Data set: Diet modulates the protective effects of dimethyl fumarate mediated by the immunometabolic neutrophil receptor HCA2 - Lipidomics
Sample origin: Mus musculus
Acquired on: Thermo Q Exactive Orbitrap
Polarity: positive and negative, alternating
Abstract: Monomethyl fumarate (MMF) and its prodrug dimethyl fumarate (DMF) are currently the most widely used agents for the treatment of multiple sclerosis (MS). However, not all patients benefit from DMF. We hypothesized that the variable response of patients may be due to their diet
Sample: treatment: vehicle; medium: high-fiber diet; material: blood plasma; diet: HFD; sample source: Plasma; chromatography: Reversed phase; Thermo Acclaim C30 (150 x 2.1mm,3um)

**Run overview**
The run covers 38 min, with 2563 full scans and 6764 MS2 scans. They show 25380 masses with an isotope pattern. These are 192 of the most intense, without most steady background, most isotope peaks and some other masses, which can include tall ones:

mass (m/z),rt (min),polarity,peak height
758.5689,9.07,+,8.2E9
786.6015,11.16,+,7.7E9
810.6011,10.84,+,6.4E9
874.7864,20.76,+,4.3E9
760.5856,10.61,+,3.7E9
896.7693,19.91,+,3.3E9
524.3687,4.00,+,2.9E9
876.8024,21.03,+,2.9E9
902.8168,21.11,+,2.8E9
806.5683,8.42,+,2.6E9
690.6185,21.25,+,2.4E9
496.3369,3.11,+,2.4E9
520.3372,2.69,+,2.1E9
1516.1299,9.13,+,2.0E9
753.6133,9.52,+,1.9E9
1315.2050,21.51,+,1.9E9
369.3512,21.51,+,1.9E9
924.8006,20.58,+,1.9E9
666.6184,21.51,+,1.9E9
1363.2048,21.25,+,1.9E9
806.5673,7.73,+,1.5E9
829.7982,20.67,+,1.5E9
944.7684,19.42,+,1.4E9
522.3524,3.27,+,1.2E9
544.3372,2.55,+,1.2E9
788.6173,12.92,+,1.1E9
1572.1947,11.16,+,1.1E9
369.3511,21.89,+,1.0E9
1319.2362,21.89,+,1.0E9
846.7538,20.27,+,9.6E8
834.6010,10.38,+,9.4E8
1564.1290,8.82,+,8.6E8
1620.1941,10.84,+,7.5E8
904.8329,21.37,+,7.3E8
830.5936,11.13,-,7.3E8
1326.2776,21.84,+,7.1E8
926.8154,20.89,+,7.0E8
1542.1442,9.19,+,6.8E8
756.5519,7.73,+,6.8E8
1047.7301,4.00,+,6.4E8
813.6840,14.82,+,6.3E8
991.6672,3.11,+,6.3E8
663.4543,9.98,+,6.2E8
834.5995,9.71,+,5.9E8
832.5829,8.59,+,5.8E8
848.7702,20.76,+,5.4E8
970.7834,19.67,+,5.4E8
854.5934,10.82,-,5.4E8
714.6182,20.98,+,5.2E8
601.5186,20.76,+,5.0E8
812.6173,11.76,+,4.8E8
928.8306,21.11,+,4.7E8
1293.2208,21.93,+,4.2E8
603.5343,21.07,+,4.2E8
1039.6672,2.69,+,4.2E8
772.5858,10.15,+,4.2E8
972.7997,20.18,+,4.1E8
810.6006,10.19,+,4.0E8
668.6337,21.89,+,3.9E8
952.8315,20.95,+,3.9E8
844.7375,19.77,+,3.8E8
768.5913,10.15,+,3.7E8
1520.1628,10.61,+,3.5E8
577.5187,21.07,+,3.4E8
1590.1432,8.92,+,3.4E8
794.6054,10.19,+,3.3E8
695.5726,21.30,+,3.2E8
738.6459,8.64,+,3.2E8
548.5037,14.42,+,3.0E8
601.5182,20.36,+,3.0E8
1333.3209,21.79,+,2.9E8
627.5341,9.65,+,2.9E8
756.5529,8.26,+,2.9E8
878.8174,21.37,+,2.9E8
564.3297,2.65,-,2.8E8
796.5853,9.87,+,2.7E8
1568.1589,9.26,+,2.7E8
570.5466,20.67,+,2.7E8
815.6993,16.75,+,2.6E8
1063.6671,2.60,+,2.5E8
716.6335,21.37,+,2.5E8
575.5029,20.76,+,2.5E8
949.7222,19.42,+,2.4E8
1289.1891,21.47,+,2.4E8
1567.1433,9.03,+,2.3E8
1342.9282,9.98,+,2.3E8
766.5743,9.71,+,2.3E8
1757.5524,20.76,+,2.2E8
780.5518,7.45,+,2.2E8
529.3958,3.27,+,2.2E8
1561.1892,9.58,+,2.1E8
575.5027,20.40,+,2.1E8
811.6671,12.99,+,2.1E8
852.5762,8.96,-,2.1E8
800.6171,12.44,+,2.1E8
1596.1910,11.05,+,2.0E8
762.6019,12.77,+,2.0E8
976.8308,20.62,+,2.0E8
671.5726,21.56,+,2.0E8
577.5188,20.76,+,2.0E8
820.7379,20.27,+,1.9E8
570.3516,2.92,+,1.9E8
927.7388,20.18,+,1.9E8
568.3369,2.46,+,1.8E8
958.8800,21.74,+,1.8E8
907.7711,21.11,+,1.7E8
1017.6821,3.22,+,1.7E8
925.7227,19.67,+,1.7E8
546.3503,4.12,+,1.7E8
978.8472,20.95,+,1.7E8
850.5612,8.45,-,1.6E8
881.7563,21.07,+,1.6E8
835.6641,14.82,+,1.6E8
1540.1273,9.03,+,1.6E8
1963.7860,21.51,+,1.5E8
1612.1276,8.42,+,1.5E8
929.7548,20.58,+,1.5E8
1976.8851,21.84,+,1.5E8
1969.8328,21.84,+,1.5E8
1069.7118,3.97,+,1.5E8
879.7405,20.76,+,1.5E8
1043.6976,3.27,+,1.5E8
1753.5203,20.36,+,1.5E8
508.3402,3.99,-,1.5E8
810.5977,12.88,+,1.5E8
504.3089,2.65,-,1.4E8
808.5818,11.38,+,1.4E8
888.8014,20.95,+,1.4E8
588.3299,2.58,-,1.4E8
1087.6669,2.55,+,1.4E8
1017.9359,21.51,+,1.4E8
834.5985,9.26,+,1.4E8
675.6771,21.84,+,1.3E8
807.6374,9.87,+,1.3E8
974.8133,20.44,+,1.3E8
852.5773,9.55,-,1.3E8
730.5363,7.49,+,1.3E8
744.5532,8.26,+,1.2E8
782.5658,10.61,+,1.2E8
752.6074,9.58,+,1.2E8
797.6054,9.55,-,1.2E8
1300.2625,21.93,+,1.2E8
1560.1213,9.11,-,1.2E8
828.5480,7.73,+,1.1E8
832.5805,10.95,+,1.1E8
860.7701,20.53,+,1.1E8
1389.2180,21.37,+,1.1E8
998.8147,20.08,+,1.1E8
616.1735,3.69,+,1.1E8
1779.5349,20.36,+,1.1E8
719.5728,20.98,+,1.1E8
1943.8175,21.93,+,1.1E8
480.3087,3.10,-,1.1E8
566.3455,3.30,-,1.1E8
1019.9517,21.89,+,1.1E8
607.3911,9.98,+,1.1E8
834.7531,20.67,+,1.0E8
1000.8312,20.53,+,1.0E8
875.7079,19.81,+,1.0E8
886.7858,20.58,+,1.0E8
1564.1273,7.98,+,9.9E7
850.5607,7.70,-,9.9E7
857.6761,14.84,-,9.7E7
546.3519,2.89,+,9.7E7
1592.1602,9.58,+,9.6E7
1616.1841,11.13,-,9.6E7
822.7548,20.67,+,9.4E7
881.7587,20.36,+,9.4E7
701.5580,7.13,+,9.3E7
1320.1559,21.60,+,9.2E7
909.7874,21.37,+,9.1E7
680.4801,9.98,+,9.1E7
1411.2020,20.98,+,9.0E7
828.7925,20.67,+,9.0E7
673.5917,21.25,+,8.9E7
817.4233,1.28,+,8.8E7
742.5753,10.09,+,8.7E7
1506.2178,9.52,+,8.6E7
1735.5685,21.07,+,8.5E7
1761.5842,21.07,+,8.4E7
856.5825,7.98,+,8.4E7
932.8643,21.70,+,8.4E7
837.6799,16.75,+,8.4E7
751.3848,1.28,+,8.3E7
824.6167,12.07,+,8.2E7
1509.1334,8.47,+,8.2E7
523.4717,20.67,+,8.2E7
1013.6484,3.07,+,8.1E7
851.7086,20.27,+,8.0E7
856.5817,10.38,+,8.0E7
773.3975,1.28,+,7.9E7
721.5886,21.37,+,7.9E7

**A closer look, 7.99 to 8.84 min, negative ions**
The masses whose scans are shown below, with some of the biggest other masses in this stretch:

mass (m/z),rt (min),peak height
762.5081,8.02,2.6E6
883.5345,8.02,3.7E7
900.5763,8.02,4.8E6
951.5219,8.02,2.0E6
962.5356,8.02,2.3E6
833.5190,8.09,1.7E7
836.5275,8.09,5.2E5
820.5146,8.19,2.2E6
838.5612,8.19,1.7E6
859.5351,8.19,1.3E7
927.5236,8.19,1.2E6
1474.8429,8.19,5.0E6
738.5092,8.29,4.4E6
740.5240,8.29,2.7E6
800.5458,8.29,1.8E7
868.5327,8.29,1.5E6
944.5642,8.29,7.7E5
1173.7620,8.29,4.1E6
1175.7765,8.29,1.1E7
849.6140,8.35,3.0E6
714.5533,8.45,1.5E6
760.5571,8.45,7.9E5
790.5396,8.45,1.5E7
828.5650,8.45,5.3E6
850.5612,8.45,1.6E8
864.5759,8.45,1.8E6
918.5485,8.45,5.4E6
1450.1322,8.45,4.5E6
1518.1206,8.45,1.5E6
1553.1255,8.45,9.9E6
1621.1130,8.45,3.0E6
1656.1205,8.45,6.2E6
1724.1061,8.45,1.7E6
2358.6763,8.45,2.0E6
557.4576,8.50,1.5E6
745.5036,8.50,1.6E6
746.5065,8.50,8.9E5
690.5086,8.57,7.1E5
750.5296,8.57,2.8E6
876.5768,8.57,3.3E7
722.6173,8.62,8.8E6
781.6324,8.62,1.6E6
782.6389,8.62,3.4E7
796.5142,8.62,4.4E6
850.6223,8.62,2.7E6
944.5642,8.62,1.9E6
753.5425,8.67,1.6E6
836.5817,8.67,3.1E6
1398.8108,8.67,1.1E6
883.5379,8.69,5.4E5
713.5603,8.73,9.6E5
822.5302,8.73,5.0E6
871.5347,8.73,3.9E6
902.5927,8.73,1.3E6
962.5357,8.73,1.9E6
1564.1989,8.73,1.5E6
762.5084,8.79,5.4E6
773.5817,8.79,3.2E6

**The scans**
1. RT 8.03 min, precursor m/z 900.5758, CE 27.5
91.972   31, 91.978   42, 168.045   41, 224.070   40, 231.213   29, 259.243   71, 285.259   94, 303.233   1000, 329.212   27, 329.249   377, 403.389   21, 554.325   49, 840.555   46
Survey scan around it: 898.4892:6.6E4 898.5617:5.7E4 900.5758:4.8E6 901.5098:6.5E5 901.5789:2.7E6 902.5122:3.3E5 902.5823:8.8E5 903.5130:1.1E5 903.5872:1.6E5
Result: phosphatidylcholine; PC 20:4_22:5; C50H82NO8P; [M+HCOO]-. Chain lengths come from the fragments; sn-positions and double-bond positions are open.
Peak formulas, by exact mass:
840.555: C49H79NO8P- (C2H4O2 lost)
554.325: C29H49NO7P-
329.249: C22H33O2-
303.233: C20H31O2-
285.259: C21H33-
259.243: C19H31-
224.070: C7H15NO5P-

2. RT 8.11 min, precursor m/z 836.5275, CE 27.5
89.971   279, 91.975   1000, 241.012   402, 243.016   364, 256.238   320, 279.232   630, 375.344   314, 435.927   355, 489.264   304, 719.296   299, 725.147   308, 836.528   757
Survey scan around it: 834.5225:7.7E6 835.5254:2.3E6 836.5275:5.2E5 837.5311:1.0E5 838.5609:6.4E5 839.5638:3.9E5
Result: Tentative composition C43H80ClNO10P-. This ion alone may not settle the call. (p = 0.61).
Peak formulas, by exact mass:
836.528: C43H80ClNO10P- precursor
375.344: C23H48ClO-
279.232: C18H31O2-

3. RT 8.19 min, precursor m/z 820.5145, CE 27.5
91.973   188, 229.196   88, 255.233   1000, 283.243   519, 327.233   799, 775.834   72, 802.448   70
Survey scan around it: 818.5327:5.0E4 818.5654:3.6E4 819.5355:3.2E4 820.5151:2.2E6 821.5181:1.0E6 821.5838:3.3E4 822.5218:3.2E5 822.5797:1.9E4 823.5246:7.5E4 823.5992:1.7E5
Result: Ion C45H75NO10P-, likely [M-H]- of C45H76NO10P; structure open. (p = 0.76).
Peak formulas, by exact mass:
283.243: C21H31-
255.233: C16H31O2-
229.196: C17H25-

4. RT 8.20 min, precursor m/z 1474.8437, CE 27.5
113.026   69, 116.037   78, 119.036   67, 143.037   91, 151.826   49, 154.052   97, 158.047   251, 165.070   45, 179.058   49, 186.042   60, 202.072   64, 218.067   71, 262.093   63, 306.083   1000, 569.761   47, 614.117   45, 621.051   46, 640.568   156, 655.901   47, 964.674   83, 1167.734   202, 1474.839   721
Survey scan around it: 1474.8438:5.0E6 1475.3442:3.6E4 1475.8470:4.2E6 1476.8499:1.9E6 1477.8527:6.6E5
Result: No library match. No confident formula. Fragments with one fitting formula: 154.052 C7H8NO3-, 113.026 C5H5O3-.

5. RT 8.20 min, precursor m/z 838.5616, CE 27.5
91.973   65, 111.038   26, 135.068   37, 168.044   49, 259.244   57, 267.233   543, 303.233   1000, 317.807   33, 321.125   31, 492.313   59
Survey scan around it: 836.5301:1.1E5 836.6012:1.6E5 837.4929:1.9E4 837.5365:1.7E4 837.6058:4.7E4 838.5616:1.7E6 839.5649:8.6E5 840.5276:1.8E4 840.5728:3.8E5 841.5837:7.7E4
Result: Ion C46H81NO10P-, likely [M+HCOO]- of C45H80NO8P; structure open. (p = 0.92). Likely class: Glycerophospholipids. This scan alone may not settle the call.
Peak formulas, by exact mass:
492.313: C24H47NO7P-
303.233: C20H31O2-
267.233: C17H31O2-
259.244: C19H31-
168.044: C4H11NO4P-

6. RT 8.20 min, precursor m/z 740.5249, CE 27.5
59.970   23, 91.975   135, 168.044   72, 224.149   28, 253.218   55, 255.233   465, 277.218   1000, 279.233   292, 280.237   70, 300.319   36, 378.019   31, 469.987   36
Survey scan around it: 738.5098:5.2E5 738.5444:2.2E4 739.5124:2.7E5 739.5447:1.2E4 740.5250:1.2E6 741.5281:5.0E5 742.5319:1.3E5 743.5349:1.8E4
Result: Ion C41H75NO8P-, likely [M-H]- of C41H76NO8P; structure open. (p = 0.91).
Possible structures for C41H76NO8P [M-H]- (probability):
19% CCC=CCC=CCC=CCCCCCCCC(=O)OCC(COP(=O)(O)OCCN(C)C)OC(=O)CCCCCCCCCCCCCCC
18% CCC=CCC=CCC=CCCCCCCCC(=O)OC(COC(=O)CCCCCCCCCCCCCCC)COP(=O)(O)OCCN(C)C
63% other
Peak formulas, by exact mass:
279.233: C18H31O2-
277.218: C18H29O2-
255.233: C16H31O2-
253.218: C16H29O2-
168.044: C4H11NO4P-

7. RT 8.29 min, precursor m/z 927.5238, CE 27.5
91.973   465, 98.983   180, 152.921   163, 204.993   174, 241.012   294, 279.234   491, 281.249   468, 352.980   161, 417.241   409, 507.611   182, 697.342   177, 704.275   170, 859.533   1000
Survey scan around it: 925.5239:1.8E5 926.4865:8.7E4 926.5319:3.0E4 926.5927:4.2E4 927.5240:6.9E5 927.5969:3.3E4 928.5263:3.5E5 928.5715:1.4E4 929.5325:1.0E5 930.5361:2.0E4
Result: A weak lead: PI 38:6, C47H79O13P, [M+HCOO]-. (p = 0.62).
Peak formulas, by exact mass:
417.241: C21H38O6P-
281.249: C18H33O2-
279.234: C18H31O2-
241.012: C6H10O8P-

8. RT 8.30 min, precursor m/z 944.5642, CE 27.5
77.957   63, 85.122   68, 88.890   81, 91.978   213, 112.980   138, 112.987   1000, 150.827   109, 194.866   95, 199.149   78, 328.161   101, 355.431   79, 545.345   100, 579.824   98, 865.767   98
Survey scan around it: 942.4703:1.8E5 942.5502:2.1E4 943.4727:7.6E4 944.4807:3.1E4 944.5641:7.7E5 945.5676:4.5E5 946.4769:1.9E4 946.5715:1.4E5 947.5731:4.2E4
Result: Tentative composition C50H84NNaO12P-. This ion alone may not settle the call. (p = 0.84).
Peak formulas, by exact mass:
328.161: C12H26NO9-
199.149: C15H19-

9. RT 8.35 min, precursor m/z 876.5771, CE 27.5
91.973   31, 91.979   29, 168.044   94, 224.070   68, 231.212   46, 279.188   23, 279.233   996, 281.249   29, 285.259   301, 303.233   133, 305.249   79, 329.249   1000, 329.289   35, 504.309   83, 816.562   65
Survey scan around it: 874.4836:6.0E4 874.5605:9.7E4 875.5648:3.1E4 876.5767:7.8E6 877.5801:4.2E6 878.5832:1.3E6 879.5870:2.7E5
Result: Level 3: PC 18:2_22:5 | C48H82NO8P | [M+HCOO]-.
Peak formulas, by exact mass:
816.562: C47H79NO8P- (C2H4O2 lost)
504.309: C25H47NO7P-
329.249: C22H33O2-
305.249: C20H33O2-
303.233: C20H31O2-
285.259: C21H33-
279.233: C18H31O2-
231.212: C17H27-
224.070: C7H15NO5P-
168.044: C4H11NO4P-

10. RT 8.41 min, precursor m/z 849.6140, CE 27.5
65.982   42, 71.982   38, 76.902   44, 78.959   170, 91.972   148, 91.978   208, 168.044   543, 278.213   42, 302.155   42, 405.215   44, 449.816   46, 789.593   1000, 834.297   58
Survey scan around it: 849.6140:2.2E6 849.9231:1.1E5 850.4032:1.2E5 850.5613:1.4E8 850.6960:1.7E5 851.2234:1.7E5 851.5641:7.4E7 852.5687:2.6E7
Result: Likely the lipid SM 42:6;O2 (C47H85N2O6P, [M+HCOO]-). (p = 0.70).
Peak formulas, by exact mass:
789.593: C46H82N2O6P- (C2H4O2 lost)
405.215: C18H34N2O6P-
278.213: C17H28NO2-
168.044: C4H11NO4P-
78.959: O3P-

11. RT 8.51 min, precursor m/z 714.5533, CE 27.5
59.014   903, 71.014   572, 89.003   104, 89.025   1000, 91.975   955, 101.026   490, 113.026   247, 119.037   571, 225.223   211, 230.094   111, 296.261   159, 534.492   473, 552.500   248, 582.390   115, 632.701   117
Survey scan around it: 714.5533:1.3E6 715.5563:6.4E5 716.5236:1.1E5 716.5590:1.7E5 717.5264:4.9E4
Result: Ion C40H76NO9-, likely [M-H]- of C40H77NO9; structure open. (p = 0.90).
Peak formulas, by exact mass:
552.500: C34H66NO4-
534.492: C34H64NO3-
296.261: C18H34NO2-
225.223: C15H29O-
119.037: C4H7O4-
101.026: C4H5O3-
89.025: C3H5O3-
71.014: C3H3O2-
59.014: C2H3O2-

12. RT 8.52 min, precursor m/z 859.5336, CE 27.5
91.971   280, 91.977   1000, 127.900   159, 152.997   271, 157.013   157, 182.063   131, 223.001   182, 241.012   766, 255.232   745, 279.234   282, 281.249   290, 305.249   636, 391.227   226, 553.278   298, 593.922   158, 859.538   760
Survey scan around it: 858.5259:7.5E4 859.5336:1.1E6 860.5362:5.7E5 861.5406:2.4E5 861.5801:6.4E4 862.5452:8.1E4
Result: phosphatidylinositol; PI 36:3; C45H81O13P; [M-H]-. Only the total of carbons and double bonds is known.
Peak formulas, by exact mass:
859.538: C45H80O13P- precursor
553.278: C25H46O11P-
305.249: C20H33O2-
281.249: C18H33O2-
279.234: C18H31O2-
255.232: C16H31O2-
241.012: C6H10O8P-
223.001: C6H8O7P-
152.997: C3H6O5P-

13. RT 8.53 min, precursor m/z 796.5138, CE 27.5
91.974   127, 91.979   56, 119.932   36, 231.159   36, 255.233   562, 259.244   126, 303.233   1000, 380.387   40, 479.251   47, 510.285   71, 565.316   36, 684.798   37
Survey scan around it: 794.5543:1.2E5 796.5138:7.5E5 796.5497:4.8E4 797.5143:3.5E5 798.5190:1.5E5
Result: Ion C43H75NO10P-, likely [M-H]- of C43H76NO10P; structure open. (p = 0.74). Likely class: Glycerophospholipids.
Peak formulas, by exact mass:
510.285: C23H45NO9P-
303.233: C20H31O2-
259.244: C19H31-
255.233: C16H31O2-

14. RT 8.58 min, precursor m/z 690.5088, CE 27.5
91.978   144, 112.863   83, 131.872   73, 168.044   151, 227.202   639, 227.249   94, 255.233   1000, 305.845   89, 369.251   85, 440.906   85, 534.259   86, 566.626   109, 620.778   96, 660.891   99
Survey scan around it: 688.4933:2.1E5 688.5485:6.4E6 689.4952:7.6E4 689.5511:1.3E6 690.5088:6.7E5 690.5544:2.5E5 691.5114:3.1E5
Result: Ion C37H73NO8P-, likely [M-H]- of C37H74NO8P; structure open. (p = 0.83).
Peak formulas, by exact mass:
255.233: C16H31O2-
227.202: C14H27O2-
168.044: C4H11NO4P-

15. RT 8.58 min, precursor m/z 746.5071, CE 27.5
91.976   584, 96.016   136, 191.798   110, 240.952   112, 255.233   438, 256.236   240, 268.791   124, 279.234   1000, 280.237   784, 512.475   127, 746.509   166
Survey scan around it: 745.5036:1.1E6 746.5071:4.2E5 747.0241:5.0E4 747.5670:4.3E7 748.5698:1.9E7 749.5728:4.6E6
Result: Tentative composition C40H74O10P-.

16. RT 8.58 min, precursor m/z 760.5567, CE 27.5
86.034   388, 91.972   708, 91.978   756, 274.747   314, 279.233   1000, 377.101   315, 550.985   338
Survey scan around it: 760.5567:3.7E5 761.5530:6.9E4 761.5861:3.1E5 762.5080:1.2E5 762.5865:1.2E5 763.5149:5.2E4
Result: Comes out with scan 11, and together they fit one molecule, C40H77NO9, as [M-H]- there and [M+HCOO]- here. The ion is then C41H78NO11-.

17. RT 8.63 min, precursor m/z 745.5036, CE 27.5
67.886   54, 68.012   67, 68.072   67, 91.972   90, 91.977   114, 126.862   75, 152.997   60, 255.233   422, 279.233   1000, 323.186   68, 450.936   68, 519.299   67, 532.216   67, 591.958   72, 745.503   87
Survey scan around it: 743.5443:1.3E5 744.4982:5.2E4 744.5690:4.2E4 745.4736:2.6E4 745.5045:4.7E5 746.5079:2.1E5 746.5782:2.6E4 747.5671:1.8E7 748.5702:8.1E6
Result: The fragments point to phosphatidylglycerol (or its isomer BMP): PG 16:0_18:2, C40H75O10P, [M-H]-.
Peak formulas, by exact mass:
745.503: C40H74O10P- precursor
323.186: C18H27O5-
279.233: C18H31O2-
255.233: C16H31O2-
152.997: C3H6O5P-

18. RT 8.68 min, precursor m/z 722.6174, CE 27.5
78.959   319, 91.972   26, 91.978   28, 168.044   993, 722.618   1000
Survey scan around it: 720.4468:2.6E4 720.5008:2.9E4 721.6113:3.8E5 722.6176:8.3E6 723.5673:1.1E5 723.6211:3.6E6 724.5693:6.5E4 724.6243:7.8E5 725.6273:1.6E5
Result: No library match. Candidate ion formulas, none certain: C39H85N3O6P- 0.27.

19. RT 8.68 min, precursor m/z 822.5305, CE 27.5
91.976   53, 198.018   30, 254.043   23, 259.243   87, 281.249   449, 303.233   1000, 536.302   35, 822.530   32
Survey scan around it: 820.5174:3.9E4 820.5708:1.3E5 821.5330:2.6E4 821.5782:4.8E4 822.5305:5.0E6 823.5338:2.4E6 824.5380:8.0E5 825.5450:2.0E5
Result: Likely the lipid PS 39:5 (C45H78NO10P, [M-H]-). (p = 0.86).
Peak formulas, by exact mass:
822.530: C45H77NO10P- precursor
303.233: C20H31O2-
281.249: C18H33O2-
259.243: C19H31-

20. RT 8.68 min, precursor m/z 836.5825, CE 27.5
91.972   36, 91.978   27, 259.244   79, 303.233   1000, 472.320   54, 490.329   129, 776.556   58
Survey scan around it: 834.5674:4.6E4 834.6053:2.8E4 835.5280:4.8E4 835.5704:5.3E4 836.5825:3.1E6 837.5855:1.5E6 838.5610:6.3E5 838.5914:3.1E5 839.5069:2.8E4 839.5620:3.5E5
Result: A weak lead: PC O-38:6, C46H82NO7P, [M+HCOO]-. This scan alone may not settle the call. (p = 0.67).
Peak formulas, by exact mass:
776.556: C45H79NO7P- (C2H4O2 lost)
490.329: C25H49NO6P-
472.320: C25H47NO5P-
303.233: C20H31O2-
259.244: C19H31-

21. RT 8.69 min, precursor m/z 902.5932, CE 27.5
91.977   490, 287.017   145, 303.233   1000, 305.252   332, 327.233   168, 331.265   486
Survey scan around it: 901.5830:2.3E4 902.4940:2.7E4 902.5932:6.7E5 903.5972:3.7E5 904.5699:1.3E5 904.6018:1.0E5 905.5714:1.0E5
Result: Ion C51H85NO10P-, likely [M+HCOO]- of C50H84NO8P; structure open. (p = 0.92). Likely class: Glycerophospholipids.
Peak formulas, by exact mass:
331.265: C22H35O2-
305.252: C20H33O2-
303.233: C20H31O2-
287.017: C7H12O10P-

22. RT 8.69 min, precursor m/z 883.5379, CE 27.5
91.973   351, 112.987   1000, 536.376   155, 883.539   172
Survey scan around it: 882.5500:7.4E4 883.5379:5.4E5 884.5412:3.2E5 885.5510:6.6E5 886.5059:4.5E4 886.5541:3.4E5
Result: A weak lead: PI 38:5, C47H81O13P, [M-H]-. This scan alone may not settle the call. (p = 0.68).
Peak formulas, by exact mass:
883.539: C47H80O13P- precursor
112.987: C4HO4-

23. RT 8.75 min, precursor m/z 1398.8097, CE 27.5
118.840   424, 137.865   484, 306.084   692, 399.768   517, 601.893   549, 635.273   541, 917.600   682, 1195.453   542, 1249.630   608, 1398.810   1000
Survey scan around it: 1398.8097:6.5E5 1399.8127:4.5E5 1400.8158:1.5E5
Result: Composition C67H120N3O27-; not identified further. This scan alone may not settle the call. Some main peaks are unassigned, so the spectrum may be mixed.

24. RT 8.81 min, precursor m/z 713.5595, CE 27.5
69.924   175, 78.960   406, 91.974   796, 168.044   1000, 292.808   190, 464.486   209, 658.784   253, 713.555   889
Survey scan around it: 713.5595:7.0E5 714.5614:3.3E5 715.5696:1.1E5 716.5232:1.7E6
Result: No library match. Candidate ion formulas, none certain: C40H78N2O6P- 0.22.

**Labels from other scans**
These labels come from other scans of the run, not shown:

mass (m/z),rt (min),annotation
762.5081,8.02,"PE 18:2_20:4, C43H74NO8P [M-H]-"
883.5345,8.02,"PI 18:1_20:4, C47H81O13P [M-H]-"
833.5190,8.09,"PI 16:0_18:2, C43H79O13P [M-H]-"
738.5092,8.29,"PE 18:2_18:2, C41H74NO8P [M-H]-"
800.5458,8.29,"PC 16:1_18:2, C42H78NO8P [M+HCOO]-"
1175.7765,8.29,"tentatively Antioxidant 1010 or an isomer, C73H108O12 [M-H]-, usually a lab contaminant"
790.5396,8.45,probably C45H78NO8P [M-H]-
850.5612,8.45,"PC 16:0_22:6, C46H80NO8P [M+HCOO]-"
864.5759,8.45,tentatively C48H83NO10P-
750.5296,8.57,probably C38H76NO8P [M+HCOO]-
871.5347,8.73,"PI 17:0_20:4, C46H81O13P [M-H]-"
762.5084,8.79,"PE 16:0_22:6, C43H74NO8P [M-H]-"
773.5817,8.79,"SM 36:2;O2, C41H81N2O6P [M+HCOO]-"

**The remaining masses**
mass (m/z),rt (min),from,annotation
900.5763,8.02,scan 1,"PC 20:4_22:5, C50H82NO8P [M+HCOO]-"
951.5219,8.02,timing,probably [M-H+HCOONa]- of the molecule that gives 883.5345 (PI 18:1_20:4)
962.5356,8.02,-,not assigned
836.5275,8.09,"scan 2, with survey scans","probably an isotope peak of 833.5190, and not the ion that its scan alone suggests"
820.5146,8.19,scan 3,probably C45H76NO10P [M-H]-
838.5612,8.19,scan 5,probably C45H80NO8P [M+HCOO]-
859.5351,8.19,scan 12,"PI 36:3, C45H81O13P [M-H]-"
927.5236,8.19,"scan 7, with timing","tentatively PI 38:6, C47H79O13P [M+HCOO]-, though it may just be [M-H+HCOONa]- of the molecule that gives 859.5351 (PI 36:3)"
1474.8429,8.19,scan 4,not assigned
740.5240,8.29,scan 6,probably C41H76NO8P [M-H]-
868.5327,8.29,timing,probably [M+HCOO+HCOONa]- of the molecule that gives 800.5458 (PC 16:1_18:2)
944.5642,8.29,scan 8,tentatively C50H84NNaO12P-
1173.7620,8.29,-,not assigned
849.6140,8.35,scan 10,"likely SM 42:6;O2, C47H85N2O6P [M+HCOO]-"
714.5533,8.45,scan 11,probably C40H77NO9 [M-H]-
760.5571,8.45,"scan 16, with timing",probably [M+HCOO]- of the molecule that gives 714.5533 (C40H77NO9)
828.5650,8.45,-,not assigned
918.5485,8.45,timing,probably [M+HCOO+HCOONa]- of the molecule that gives 850.5612 (PC 16:0_22:6)
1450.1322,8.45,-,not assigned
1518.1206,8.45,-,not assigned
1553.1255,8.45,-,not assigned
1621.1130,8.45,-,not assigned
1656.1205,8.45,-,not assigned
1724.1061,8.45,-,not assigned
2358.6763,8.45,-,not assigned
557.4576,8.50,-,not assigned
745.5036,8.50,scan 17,"PG 16:0_18:2 or its isomer BMP, C40H75O10P [M-H]-"
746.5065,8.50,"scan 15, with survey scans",probably an isotope peak of 745.5036
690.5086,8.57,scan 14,probably C37H74NO8P [M-H]-
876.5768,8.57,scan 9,"PC 18:2_22:5, C48H82NO8P [M+HCOO]-"
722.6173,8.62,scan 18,not assigned
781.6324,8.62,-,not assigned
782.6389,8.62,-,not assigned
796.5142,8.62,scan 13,probably C43H76NO10P [M-H]-
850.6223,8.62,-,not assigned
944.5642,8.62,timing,probably [M+HCOO+HCOONa]- of the molecule that gives 876.5768 (PC 18:2_22:5)
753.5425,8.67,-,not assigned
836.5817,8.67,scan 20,"tentatively PC O-38:6, C46H82NO7P [M+HCOO]-"
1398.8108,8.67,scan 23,probably C67H120N3O27- (the spectrum may be mixed)
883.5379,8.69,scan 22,"tentatively PI 38:5, C47H81O13P [M-H]-"
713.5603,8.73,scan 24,not assigned
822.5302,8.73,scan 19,"likely PS 39:5, C45H78NO10P [M-H]-"
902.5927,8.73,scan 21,probably C50H84NO8P [M+HCOO]-
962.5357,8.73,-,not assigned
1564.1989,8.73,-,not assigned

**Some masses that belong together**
- At 8.02 min, 2 masses probably come from one molecule, PI 18:1_20:4 (C47H81O13P): 883.5345 [M-H]- and 951.5219 [M-H+HCOONa]-.
- At 8.29 min, 2 masses probably come from one molecule, PC 16:1_18:2 (C42H78NO8P): 800.5458 [M+HCOO]- and 868.5327 [M+HCOO+HCOONa]-.
- At 8.45 min, 2 masses probably come from one molecule, PC 16:0_22:6 (C46H80NO8P): 850.5612 [M+HCOO]- and 918.5485 [M+HCOO+HCOONa]-.
- At 8.45 min, 2 masses probably come from one molecule, C40H77NO9: 714.5533 [M-H]- and 760.5571 [M+HCOO]-.
- At 8.57 min, 2 masses probably come from one molecule, PC 18:2_22:5 (C48H82NO8P): 876.5768 [M+HCOO]- and 944.5642 [M+HCOO+HCOONa]-.